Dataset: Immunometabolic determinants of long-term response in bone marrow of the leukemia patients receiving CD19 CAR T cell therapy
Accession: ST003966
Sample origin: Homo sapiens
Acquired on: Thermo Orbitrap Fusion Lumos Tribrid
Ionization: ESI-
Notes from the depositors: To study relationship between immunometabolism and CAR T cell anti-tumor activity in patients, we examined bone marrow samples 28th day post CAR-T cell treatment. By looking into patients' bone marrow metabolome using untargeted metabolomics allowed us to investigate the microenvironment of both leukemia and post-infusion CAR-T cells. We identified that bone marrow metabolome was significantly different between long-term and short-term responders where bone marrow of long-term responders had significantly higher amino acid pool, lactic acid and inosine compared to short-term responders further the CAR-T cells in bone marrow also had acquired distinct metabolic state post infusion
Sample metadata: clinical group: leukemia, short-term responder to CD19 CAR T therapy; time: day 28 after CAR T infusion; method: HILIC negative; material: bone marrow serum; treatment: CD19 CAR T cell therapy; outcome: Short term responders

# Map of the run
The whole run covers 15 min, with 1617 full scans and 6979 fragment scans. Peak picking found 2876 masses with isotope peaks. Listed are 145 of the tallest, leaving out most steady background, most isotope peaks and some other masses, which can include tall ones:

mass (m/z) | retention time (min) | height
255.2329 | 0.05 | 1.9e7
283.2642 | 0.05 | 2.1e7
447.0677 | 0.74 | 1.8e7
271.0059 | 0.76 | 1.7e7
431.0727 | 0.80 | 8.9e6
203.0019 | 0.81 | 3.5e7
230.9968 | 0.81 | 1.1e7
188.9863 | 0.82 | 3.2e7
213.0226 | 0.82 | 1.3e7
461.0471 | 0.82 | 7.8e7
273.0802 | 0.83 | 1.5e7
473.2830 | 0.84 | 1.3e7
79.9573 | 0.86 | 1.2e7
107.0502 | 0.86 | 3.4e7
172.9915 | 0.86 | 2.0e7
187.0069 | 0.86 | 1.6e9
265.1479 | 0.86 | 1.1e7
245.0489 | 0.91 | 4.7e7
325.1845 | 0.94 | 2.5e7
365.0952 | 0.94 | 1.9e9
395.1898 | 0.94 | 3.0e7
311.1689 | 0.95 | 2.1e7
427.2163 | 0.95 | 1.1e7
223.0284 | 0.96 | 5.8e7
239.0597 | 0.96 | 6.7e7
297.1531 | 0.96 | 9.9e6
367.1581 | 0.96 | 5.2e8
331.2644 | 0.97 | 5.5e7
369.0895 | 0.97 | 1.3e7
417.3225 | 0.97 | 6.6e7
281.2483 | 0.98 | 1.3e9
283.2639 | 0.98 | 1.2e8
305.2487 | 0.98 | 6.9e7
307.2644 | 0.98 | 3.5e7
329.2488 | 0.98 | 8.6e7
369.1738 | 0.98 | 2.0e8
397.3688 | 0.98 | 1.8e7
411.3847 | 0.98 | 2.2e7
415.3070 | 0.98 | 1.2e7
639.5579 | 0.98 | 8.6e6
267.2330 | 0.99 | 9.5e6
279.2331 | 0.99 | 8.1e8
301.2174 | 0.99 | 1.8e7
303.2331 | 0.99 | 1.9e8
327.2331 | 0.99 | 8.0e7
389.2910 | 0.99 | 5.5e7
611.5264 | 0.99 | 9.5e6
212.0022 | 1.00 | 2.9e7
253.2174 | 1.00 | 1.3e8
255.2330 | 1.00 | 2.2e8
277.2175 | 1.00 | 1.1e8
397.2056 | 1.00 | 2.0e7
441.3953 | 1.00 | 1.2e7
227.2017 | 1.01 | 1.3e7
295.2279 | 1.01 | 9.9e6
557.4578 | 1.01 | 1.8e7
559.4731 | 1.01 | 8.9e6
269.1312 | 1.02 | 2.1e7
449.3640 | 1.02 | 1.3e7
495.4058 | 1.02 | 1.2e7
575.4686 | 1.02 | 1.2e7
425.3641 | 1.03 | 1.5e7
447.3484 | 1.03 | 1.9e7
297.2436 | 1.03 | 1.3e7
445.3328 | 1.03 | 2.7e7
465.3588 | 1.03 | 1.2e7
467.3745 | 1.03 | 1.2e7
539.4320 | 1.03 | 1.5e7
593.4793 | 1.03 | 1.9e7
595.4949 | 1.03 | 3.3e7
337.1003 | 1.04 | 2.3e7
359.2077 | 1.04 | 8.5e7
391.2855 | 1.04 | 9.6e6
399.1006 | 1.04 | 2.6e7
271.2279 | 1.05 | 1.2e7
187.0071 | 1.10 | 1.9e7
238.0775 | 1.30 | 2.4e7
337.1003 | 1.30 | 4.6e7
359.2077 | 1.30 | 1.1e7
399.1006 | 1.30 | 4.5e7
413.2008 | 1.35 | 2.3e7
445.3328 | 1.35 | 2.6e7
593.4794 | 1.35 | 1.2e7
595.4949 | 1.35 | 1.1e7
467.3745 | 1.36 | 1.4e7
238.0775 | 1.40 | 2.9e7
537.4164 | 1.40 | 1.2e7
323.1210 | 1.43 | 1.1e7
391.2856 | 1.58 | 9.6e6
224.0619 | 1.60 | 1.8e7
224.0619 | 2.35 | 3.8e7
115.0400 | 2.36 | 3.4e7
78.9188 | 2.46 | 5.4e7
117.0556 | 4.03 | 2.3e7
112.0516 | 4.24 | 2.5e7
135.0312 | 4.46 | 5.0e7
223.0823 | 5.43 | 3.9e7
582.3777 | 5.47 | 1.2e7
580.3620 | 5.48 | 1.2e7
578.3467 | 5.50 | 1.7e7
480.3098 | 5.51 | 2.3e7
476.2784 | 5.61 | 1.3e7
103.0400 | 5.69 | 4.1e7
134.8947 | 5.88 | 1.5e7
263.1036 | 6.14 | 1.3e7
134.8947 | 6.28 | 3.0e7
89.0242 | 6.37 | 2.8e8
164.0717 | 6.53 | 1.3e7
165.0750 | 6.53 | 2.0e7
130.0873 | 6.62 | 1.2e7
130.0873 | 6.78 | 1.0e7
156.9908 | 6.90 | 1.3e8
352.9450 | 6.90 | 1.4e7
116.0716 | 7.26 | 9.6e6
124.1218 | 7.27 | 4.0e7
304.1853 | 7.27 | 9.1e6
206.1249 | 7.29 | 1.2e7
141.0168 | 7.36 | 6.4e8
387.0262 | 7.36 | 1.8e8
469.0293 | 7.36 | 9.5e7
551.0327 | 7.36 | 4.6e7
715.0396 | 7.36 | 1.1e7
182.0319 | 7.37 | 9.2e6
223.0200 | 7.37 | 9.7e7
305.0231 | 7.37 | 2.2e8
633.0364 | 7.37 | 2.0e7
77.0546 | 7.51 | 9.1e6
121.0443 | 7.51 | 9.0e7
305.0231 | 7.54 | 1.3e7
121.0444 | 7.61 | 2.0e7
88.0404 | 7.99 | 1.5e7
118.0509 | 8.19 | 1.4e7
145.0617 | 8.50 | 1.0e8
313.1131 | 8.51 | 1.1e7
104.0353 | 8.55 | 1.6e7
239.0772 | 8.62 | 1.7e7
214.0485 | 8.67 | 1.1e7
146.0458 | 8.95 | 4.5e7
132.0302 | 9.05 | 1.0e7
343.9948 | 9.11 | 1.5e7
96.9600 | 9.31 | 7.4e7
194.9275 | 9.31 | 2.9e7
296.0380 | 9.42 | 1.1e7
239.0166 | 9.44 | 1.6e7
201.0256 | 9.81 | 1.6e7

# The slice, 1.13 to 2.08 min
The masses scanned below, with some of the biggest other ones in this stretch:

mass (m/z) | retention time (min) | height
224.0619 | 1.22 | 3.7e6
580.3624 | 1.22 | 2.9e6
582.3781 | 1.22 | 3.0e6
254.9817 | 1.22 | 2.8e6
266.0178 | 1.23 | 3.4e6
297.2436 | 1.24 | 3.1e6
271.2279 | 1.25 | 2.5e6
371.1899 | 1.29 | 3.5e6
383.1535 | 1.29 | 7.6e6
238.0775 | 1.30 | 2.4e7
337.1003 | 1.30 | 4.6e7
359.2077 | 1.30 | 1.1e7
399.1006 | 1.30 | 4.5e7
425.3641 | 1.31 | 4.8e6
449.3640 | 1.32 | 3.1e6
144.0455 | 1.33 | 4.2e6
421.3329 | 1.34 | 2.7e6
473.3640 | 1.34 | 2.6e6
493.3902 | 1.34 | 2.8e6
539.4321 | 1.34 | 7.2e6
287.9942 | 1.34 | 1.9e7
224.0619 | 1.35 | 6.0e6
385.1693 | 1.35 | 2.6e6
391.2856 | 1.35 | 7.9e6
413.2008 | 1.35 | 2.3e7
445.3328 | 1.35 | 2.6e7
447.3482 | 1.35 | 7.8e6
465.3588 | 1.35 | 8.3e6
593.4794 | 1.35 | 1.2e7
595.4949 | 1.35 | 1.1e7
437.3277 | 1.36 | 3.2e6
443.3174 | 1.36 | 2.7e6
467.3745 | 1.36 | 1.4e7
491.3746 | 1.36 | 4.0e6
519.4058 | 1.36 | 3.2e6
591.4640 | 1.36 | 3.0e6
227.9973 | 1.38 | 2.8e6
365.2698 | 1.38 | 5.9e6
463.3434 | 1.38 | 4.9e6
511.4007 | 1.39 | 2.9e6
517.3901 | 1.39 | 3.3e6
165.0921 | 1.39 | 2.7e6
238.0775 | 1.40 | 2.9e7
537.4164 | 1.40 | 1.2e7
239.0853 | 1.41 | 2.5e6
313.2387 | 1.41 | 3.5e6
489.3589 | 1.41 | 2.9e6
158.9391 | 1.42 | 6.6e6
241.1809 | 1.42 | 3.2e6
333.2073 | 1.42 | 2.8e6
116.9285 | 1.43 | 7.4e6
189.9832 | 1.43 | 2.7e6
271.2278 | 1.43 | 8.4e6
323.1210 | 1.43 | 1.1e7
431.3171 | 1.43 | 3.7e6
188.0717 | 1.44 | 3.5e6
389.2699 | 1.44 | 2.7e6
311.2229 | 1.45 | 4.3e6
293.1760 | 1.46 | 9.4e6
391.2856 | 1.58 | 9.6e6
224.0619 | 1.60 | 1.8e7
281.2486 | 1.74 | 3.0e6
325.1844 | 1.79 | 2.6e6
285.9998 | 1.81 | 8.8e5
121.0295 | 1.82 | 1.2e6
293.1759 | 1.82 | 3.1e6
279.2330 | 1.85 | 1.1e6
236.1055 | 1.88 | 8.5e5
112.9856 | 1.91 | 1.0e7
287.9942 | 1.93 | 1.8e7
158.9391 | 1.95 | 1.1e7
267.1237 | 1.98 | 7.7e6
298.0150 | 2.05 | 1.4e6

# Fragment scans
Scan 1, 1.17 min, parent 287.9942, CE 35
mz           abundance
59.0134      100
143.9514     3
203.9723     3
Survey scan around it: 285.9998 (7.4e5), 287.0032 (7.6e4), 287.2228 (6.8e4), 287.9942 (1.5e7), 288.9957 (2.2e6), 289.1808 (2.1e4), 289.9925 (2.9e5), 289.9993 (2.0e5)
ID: Fragments with one fitting formula: 59.0134 C2H3O2-. Ranked ion formulas (unconfirmed): C8H8N3O5P2-, score 0.20.

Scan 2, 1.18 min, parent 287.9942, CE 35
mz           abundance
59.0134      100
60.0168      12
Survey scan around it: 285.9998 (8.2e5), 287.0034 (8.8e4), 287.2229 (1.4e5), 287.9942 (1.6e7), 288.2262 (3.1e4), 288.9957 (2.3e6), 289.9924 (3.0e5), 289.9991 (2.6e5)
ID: Fragments with one fitting formula: 59.0134 C2H3O2-. Ranked ion formulas (unconfirmed): C8H8N3O5P2-, score 0.20.

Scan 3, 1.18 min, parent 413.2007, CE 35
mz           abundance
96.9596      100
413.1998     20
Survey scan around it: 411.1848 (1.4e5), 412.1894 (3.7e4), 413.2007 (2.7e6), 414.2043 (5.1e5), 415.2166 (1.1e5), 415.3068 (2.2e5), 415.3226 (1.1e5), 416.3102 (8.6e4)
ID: Likely formula C21H34O6S ([M-H]-, ion C21H33O6S-). Class: Steroids and steroid derivatives.
Candidates for C21H34O6S [M-H]-, with the chance of each:
- 11% CC(O)C1(O)CCC2C3CC=C4CC(OS(=O)(=O)O)CCC4(C)C3CCC21C
- 6% N-Palmitoyl Arginine, CC12CCC3C(CCC4CCCCC43C)C1CCC2=CC(O)(O)OS(=O)(=O)O
- 83% not listed
Fragment ions:
- 96.9596: HO4S-
- 413.1998: C21H33O6S- precursor

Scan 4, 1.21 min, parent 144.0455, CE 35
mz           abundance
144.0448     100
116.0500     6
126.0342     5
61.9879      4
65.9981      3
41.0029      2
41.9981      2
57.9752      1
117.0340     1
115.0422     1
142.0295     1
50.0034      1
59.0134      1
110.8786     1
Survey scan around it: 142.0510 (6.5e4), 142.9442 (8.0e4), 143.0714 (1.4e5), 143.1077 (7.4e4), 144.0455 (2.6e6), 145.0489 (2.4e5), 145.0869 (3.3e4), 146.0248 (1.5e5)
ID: Composition C9H6NO-; not identified further.
Fragment ions:
- 41.0029: C2HO-
- 41.9981: CNO-
- 50.0034: C3N-
- 65.9981: C3NO-
- 115.0422: C8H5N-•
- 116.0500: C8H6N-
- 117.0340: C8H5O-
- 144.0448: C9H6NO- precursor

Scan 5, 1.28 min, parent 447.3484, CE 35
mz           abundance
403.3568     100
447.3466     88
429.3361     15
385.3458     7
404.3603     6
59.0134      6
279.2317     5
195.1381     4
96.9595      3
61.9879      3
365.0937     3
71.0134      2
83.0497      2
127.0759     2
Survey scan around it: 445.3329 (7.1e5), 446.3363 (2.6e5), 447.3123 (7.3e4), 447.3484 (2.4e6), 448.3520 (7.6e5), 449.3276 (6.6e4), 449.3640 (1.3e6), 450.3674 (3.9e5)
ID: Composition C28H47O4-; not identified further. Class: Fatty Acyls.
Fragment ions:
- 59.0134: C2H3O2-
- 279.2317: C18H31O2-
- 385.3458: C27H45O-
- 403.3568: C27H47O2-
- 429.3361: C28H45O3-
- 447.3466: C28H47O4- precursor

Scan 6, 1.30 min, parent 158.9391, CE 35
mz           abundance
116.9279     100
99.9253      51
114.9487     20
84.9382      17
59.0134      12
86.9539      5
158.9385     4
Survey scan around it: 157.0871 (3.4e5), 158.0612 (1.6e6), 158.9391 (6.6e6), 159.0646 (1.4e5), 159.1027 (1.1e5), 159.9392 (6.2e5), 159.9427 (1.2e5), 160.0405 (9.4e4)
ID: Likely inorganic or metal-containing ion.

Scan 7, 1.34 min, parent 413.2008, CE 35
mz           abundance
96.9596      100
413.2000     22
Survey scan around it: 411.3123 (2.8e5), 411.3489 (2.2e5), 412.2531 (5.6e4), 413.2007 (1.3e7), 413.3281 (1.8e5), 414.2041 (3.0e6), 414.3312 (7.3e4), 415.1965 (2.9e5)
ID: Likely formula C21H34O6S ([M-H]-, ion C21H33O6S-). Class: Steroids and steroid derivatives. A better scan would help confirm this.
Candidates for C21H34O6S [M-H]-, with the chance of each:
- 9% CC(O)C1(O)CCC2C3CC=C4CC(OS(=O)(=O)O)CCC4(C)C3CCC21C
- 7% N-Palmitoyl Arginine, CC12CCC3C(CCC4CCCCC43C)C1CCC2=CC(O)(O)OS(=O)(=O)O
- 84% not listed
Fragment ions:
- 96.9596: HO4S-
- 413.2000: C21H33O6S- precursor

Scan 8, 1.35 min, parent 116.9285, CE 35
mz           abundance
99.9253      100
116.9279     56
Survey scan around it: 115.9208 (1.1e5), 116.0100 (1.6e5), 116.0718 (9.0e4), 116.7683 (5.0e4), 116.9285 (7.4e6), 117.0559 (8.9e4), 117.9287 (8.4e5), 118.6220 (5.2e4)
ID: Likely inorganic or metal-containing ion. A better scan would help confirm this.

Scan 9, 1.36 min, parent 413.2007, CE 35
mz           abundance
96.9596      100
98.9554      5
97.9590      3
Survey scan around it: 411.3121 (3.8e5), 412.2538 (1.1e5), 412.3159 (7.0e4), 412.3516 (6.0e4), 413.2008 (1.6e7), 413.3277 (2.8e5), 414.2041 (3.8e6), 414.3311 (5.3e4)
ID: Likely formula C21H34O6S ([M-H]-, ion C21H33O6S-). Class: Steroids and steroid derivatives.
Candidates for C21H34O6S [M-H]-, with the chance of each:
- 14% CC(O)C1(O)CCC2C3CC=C4CC(OS(=O)(=O)O)CCC4(C)C3CCC21C
- 11% N-Palmitoyl Arginine, CC12CCC3C(CCC4CCCCC43C)C1CCC2=CC(O)(O)OS(=O)(=O)O
- 75% not listed
Fragment ions:
- 96.9596: HO4S-

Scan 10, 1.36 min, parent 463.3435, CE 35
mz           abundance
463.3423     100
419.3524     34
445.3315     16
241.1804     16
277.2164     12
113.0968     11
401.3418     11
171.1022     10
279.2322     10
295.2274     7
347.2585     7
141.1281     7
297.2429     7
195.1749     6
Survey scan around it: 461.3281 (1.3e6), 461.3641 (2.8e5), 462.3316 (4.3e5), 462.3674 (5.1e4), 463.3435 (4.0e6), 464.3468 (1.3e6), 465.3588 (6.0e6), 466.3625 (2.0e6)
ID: Likely formula C28H48O5 ([M-H]-, ion C28H47O5-).
Fragment ions:
- 113.0968: C7H13O-
- 141.1281: C9H17O-
- 171.1022: C9H15O3-
- 195.1749: C13H23O-
- 241.1804: C14H25O3-
- 277.2164: C18H29O2-
- 279.2322: C18H31O2-
- 295.2274: C18H31O3-
- 297.2429: C18H33O3-
- 445.3315: C28H45O4-
- 463.3423: C28H47O5- precursor

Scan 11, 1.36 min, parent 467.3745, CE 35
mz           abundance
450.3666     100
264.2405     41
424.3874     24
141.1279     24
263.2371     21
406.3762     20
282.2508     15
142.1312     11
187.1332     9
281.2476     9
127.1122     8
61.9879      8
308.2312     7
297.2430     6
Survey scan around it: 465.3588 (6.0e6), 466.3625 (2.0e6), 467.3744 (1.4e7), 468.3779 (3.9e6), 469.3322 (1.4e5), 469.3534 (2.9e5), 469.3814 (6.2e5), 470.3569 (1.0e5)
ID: Composition C28H51O5-; not identified further. A better scan would help confirm this. Much of the strong signal is not assigned to this ion.

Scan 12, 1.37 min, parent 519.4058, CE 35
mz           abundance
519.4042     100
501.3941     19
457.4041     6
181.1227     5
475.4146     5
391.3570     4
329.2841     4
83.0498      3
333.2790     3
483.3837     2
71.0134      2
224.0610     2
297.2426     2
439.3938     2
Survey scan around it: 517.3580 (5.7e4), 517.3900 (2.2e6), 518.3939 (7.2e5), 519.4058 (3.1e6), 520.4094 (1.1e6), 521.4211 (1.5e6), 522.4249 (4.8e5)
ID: Likely formula C32H56O5 ([M-H]-, ion C32H55O5-).
Fragment ions:
- 71.0134: C3H3O2-
- 83.0498: C5H7O-
- 181.1227: C11H17O2-
- 297.2426: C18H33O3-
- 329.2841: C23H37O-
- 333.2790: C22H37O2-
- 391.3570: C26H47O2-
- 457.4041: C31H53O2-
- 475.4146: C31H55O3-
- 519.4042: C32H55O5- precursor

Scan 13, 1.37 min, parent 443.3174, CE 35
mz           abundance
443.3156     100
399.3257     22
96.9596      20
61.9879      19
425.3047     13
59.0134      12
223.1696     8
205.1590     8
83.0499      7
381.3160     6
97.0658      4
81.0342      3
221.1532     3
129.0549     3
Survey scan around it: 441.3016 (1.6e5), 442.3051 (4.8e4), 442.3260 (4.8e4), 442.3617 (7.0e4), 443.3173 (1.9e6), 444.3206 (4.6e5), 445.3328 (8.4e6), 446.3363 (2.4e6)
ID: Losses from the precursor: H2O to 425.3047, CO2 to 399.3257. Fragments with one fitting formula: 129.0549 C6H9O3-, 97.0658 C6H9O-, 83.0499 C5H7O-, 81.0342 C5H5O-, 59.0134 C2H3O2-.

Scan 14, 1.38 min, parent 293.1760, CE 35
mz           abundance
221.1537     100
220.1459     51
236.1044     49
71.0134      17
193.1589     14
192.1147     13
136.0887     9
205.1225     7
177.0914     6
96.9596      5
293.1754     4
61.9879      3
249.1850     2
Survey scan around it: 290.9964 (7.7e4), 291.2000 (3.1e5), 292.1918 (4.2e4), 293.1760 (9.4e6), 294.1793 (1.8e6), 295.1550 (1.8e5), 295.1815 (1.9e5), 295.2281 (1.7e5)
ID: Likely CC(C)(C)C1=CC(O)(CCC(=O)O)C=C(C(C)(C)C)C1=O or a close isomer (C17H26O4, [M-H]-). Class: Prenol lipids.
Candidates for C17H26O4 [M-H]-, with the chance of each:
- 48% CC(C)(C)C1=CC(O)(CCC(=O)O)C=C(C(C)(C)C)C1=O
- 52% not listed
Fragment ions:
- 71.0134: C3H3O2-
- 177.0914: C11H13O2-
- 192.1147: C12H16O2-•
- 193.1589: C13H21O-
- 205.1225: C13H17O2-
- 220.1459: C14H20O2-•
- 221.1537: C14H21O2-
- 236.1044: C13H16O4-•
- 293.1754: C17H25O4- precursor

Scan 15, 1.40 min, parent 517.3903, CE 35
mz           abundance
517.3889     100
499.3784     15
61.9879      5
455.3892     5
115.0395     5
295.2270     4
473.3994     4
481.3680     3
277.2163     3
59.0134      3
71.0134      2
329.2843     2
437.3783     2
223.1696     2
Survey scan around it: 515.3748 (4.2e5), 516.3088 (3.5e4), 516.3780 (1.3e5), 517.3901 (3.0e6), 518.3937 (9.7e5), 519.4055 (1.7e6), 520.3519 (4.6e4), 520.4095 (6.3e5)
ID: Composition C32H53O5-; not identified further.

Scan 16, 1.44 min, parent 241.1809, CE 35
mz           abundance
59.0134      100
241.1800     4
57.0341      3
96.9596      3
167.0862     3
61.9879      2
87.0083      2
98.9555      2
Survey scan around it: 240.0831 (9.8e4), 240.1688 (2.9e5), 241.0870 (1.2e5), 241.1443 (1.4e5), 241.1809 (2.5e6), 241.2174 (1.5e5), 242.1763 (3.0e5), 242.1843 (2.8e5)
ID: Likely formula C14H26O3 ([M-H]-, ion C14H25O3-).
Fragment ions:
- 59.0134: C2H3O2-
- 241.1800: C14H25O3- precursor

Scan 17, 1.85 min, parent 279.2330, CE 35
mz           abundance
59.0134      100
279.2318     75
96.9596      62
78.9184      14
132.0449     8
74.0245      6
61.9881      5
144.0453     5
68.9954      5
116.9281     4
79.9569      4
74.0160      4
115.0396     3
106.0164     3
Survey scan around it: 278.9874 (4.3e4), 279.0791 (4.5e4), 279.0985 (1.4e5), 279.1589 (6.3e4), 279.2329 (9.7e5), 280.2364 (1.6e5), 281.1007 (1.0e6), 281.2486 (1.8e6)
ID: Likely formula C18H32O2 ([M-H]-, ion C18H31O2-).
Fragment ions:
- 59.0134: C2H3O2-
- 279.2318: C18H31O2- precursor

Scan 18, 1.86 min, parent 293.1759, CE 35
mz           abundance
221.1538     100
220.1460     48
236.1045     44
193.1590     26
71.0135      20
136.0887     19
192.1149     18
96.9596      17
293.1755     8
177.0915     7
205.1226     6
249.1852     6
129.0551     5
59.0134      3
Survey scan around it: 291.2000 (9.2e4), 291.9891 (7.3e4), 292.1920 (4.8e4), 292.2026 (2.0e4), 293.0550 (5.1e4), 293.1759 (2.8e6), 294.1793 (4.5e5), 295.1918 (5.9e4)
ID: Likely CC(C)(C)C1=CC(O)(CCC(=O)O)C=C(C(C)(C)C)C1=O or a close isomer (C17H26O4, [M-H]-). Class: Prenol lipids.
Candidates for C17H26O4 [M-H]-, with the chance of each:
- 48% CC(C)(C)C1=CC(O)(CCC(=O)O)C=C(C(C)(C)C)C1=O
- 52% not listed
Fragment ions:
- 71.0135: C3H3O2-
- 129.0551: C6H9O3-
- 136.0887: C9H12O-•
- 177.0915: C11H13O2-
- 192.1149: C12H16O2-•
- 193.1590: C13H21O-
- 205.1226: C13H17O2-
- 220.1460: C14H20O2-•
- 221.1538: C14H21O2-
- 236.1045: C13H16O4-•
- 249.1852: C16H25O2-
- 293.1755: C17H25O4- precursor

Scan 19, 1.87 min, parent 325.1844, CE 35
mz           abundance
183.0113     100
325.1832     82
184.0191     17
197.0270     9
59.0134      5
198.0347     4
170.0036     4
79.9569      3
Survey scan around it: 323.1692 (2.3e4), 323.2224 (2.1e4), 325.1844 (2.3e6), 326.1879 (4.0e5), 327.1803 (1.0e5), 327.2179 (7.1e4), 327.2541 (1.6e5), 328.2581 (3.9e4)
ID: [M-H]- of C18H30O3S; a weak lead is 4-dodecan-6-ylbenzenesulfonic acid, CCCCCCC(CCCCC)c1ccc(S(=O)(=O)O)cc1 or something close to it. Class: Benzene and substituted derivatives.
Fragment ions:
- 59.0134: C2H3O2-
- 183.0113: C8H7O3S-
- 184.0191: C8H8O3S-•
- 197.0270: C9H9O3S-
- 325.1832: C18H29O3S- precursor

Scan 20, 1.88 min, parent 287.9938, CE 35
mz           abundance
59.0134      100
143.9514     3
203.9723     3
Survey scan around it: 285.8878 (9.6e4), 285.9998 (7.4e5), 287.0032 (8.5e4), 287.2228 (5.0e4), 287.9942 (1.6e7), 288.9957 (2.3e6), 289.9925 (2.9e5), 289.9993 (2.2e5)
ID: Fragments with one fitting formula: 59.0134 C2H3O2-. Ranked ion formulas (unconfirmed): C8H6N3O7S-, score 0.11.

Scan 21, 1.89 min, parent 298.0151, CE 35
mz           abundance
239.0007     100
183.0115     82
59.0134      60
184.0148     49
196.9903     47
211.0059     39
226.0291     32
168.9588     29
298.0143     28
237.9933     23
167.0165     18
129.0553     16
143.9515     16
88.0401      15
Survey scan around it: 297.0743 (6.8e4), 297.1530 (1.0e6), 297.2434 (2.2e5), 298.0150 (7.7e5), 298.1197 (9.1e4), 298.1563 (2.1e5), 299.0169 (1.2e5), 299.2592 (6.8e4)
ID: Losses from the precursor: C2H4O2 to 237.9933. Fragments with one fitting formula: 88.0401 C3H6NO2-, 59.0134 C2H3O2-.

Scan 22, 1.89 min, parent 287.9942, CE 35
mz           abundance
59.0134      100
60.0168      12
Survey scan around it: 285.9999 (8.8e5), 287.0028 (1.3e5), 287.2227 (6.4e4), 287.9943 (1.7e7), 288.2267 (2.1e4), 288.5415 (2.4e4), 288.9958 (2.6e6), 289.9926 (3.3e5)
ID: Fragments with one fitting formula: 59.0134 C2H3O2-. Ranked ion formulas (unconfirmed): C8H8N3O5P2-, score 0.17.

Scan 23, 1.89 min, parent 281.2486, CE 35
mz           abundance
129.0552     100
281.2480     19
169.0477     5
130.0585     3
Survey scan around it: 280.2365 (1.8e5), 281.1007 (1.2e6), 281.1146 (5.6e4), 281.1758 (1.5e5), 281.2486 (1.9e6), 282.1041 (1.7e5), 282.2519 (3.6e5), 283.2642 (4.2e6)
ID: Ion formula probably C18H33O2-. This spectrum alone may not be enough to confirm it. Much of the strong signal is not assigned to this ion.

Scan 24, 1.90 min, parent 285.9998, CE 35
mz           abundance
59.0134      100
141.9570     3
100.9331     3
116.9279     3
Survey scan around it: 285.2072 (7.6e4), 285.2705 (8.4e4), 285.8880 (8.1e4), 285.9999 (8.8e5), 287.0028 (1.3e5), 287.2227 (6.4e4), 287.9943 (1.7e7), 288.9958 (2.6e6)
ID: Fragments with one fitting formula: 59.0134 C2H3O2-. Ranked ion formulas (unconfirmed): C7H10Cl2N3O5-, score 0.13.

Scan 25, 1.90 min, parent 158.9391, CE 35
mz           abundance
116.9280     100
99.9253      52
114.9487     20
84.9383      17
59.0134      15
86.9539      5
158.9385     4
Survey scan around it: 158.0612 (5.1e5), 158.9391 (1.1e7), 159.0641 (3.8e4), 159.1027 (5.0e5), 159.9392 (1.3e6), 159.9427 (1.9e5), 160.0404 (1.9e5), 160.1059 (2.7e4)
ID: Likely inorganic or metal-containing ion.

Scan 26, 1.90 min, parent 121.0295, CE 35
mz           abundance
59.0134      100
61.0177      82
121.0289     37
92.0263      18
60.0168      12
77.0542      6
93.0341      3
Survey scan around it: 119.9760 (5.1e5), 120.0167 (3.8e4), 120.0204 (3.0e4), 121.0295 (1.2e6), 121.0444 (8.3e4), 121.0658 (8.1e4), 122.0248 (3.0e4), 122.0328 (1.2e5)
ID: Composition C7H5O2-; not identified further. Possibly formed in the source.

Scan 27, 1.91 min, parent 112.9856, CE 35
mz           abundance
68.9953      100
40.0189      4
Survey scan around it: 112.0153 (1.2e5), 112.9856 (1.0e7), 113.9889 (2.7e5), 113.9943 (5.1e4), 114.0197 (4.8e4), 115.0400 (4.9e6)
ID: [M-H]- of C2HF3O2; a weak lead is Trifluoroacetic acid, O=C(O)C(F)(F)F or something close to it. Class: Carboxylic acids and derivatives.
Candidates for C2HF3O2 [M-H]-, with the chance of each:
- 49% Trifluoroacetic acid, O=C(O)C(F)(F)F
- 51% not listed
Fragment ions:
- 68.9953: CF3-

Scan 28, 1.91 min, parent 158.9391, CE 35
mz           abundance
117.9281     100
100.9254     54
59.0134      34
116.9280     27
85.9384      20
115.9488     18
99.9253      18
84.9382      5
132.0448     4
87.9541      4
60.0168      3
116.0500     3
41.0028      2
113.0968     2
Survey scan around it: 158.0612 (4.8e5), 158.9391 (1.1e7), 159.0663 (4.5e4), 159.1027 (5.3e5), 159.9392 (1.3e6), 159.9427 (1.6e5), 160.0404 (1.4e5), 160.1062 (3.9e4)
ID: Likely inorganic or metal-containing ion.

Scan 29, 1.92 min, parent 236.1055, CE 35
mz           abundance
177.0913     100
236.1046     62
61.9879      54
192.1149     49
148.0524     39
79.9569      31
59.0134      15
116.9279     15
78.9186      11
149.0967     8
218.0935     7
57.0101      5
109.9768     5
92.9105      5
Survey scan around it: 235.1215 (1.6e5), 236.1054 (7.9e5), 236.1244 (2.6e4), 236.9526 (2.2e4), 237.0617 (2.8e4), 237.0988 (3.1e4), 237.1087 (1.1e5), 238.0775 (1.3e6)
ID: Losses from the precursor: CO2 to 192.1149. Fragments with one fitting formula: 59.0134 C2H3O2-. Ranked ion formulas (unconfirmed): C9H19NO4P-, score 0.20.

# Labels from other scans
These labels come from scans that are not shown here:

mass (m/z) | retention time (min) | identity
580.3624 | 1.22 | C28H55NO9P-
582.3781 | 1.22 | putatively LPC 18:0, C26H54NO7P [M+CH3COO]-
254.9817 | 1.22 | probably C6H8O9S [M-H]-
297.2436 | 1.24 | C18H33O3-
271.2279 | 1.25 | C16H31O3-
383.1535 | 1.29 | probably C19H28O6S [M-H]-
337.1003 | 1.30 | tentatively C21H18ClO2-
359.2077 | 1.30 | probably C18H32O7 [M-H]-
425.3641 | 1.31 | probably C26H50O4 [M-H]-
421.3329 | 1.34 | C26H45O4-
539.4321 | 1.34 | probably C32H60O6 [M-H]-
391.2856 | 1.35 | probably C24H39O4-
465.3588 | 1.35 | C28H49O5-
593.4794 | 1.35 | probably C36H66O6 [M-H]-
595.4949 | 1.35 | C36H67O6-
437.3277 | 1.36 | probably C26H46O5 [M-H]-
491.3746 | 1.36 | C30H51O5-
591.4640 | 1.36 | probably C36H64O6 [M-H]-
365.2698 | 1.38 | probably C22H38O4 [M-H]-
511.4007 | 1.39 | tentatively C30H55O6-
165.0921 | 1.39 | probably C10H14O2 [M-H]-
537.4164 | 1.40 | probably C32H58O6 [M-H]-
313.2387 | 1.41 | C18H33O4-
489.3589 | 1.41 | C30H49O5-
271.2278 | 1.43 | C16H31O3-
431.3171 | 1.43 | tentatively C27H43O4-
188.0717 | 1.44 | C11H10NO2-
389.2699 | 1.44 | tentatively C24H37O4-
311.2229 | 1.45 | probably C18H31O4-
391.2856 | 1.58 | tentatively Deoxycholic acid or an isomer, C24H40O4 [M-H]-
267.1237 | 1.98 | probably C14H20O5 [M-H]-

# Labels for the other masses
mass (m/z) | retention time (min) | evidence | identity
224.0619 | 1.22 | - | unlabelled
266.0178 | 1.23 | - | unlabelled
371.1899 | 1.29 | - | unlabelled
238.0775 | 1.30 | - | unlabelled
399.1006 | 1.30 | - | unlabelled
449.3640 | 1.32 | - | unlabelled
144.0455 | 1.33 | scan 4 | C9H6NO-
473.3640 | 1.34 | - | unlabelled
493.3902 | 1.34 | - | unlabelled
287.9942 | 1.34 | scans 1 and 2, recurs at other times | unlabelled (perhaps background, or a peak's tail)
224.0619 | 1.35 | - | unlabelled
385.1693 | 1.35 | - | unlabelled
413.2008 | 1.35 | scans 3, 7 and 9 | probably C21H34O6S [M-H]-
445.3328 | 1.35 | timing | probably [M-H-H2O]- of the molecule that gives 463.3434 (C28H48O5)
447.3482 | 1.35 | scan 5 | C28H47O4-
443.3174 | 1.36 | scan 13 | unlabelled
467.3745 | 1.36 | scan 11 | probably C28H51O5- (the spectrum may be mixed)
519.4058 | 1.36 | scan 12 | probably C32H56O5 [M-H]-
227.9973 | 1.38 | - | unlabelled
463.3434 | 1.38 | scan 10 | probably C28H48O5 [M-H]-
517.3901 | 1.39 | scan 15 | probably C32H53O5-
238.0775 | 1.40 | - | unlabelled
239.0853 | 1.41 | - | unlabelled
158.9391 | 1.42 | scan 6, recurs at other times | probably an inorganic or metal-containing ion (perhaps background, or a peak's tail)
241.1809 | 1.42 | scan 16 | probably C14H26O3 [M-H]-
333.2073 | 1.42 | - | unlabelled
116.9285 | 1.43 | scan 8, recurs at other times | probably an inorganic or metal-containing ion (perhaps background, or a peak's tail)
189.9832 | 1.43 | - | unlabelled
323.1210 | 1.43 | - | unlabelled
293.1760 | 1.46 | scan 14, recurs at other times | likely CC(C)(C)C1=CC(O)(CCC(=O)O)C=C(C(C)(C)C)C1=O or an isomer, C17H26O4 [M-H]-, usually a lab contaminant (perhaps background, or a peak's tail)
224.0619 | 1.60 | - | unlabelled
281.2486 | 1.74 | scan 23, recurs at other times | tentatively C18H33O2- (the spectrum may be mixed) (perhaps background, or a peak's tail)
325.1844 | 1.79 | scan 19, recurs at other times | tentatively 4-dodecan-6-ylbenzenesulfonic acid or an isomer, C18H30O3S [M-H]-, usually a lab contaminant (perhaps background, or a peak's tail)
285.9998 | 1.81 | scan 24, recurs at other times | unlabelled (perhaps background, or a peak's tail)
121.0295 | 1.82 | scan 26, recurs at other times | probably C7H5O2- (perhaps background, or a peak's tail)
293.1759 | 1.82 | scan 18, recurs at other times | likely CC(C)(C)C1=CC(O)(CCC(=O)O)C=C(C(C)(C)C)C1=O or an isomer, C17H26O4 [M-H]-, usually a lab contaminant (perhaps background, or a peak's tail)
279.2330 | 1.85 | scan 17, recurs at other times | probably C18H32O2 [M-H]- (perhaps background, or a peak's tail)
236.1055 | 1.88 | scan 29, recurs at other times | unlabelled (perhaps background, or a peak's tail)
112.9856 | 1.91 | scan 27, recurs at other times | tentatively Trifluoroacetic acid or an isomer, C2HF3O2 [M-H]-, usually a lab contaminant (perhaps background, or a peak's tail)
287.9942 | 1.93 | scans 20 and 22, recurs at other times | unlabelled (perhaps background, or a peak's tail)
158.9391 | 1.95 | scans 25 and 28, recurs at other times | probably an inorganic or metal-containing ion (perhaps background, or a peak's tail)
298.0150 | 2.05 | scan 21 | unlabelled

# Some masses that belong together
- At 1.38 min, 2 masses probably come from one molecule, C28H48O5: 463.3434 [M-H]- and 445.3328 [M-H-H2O]-.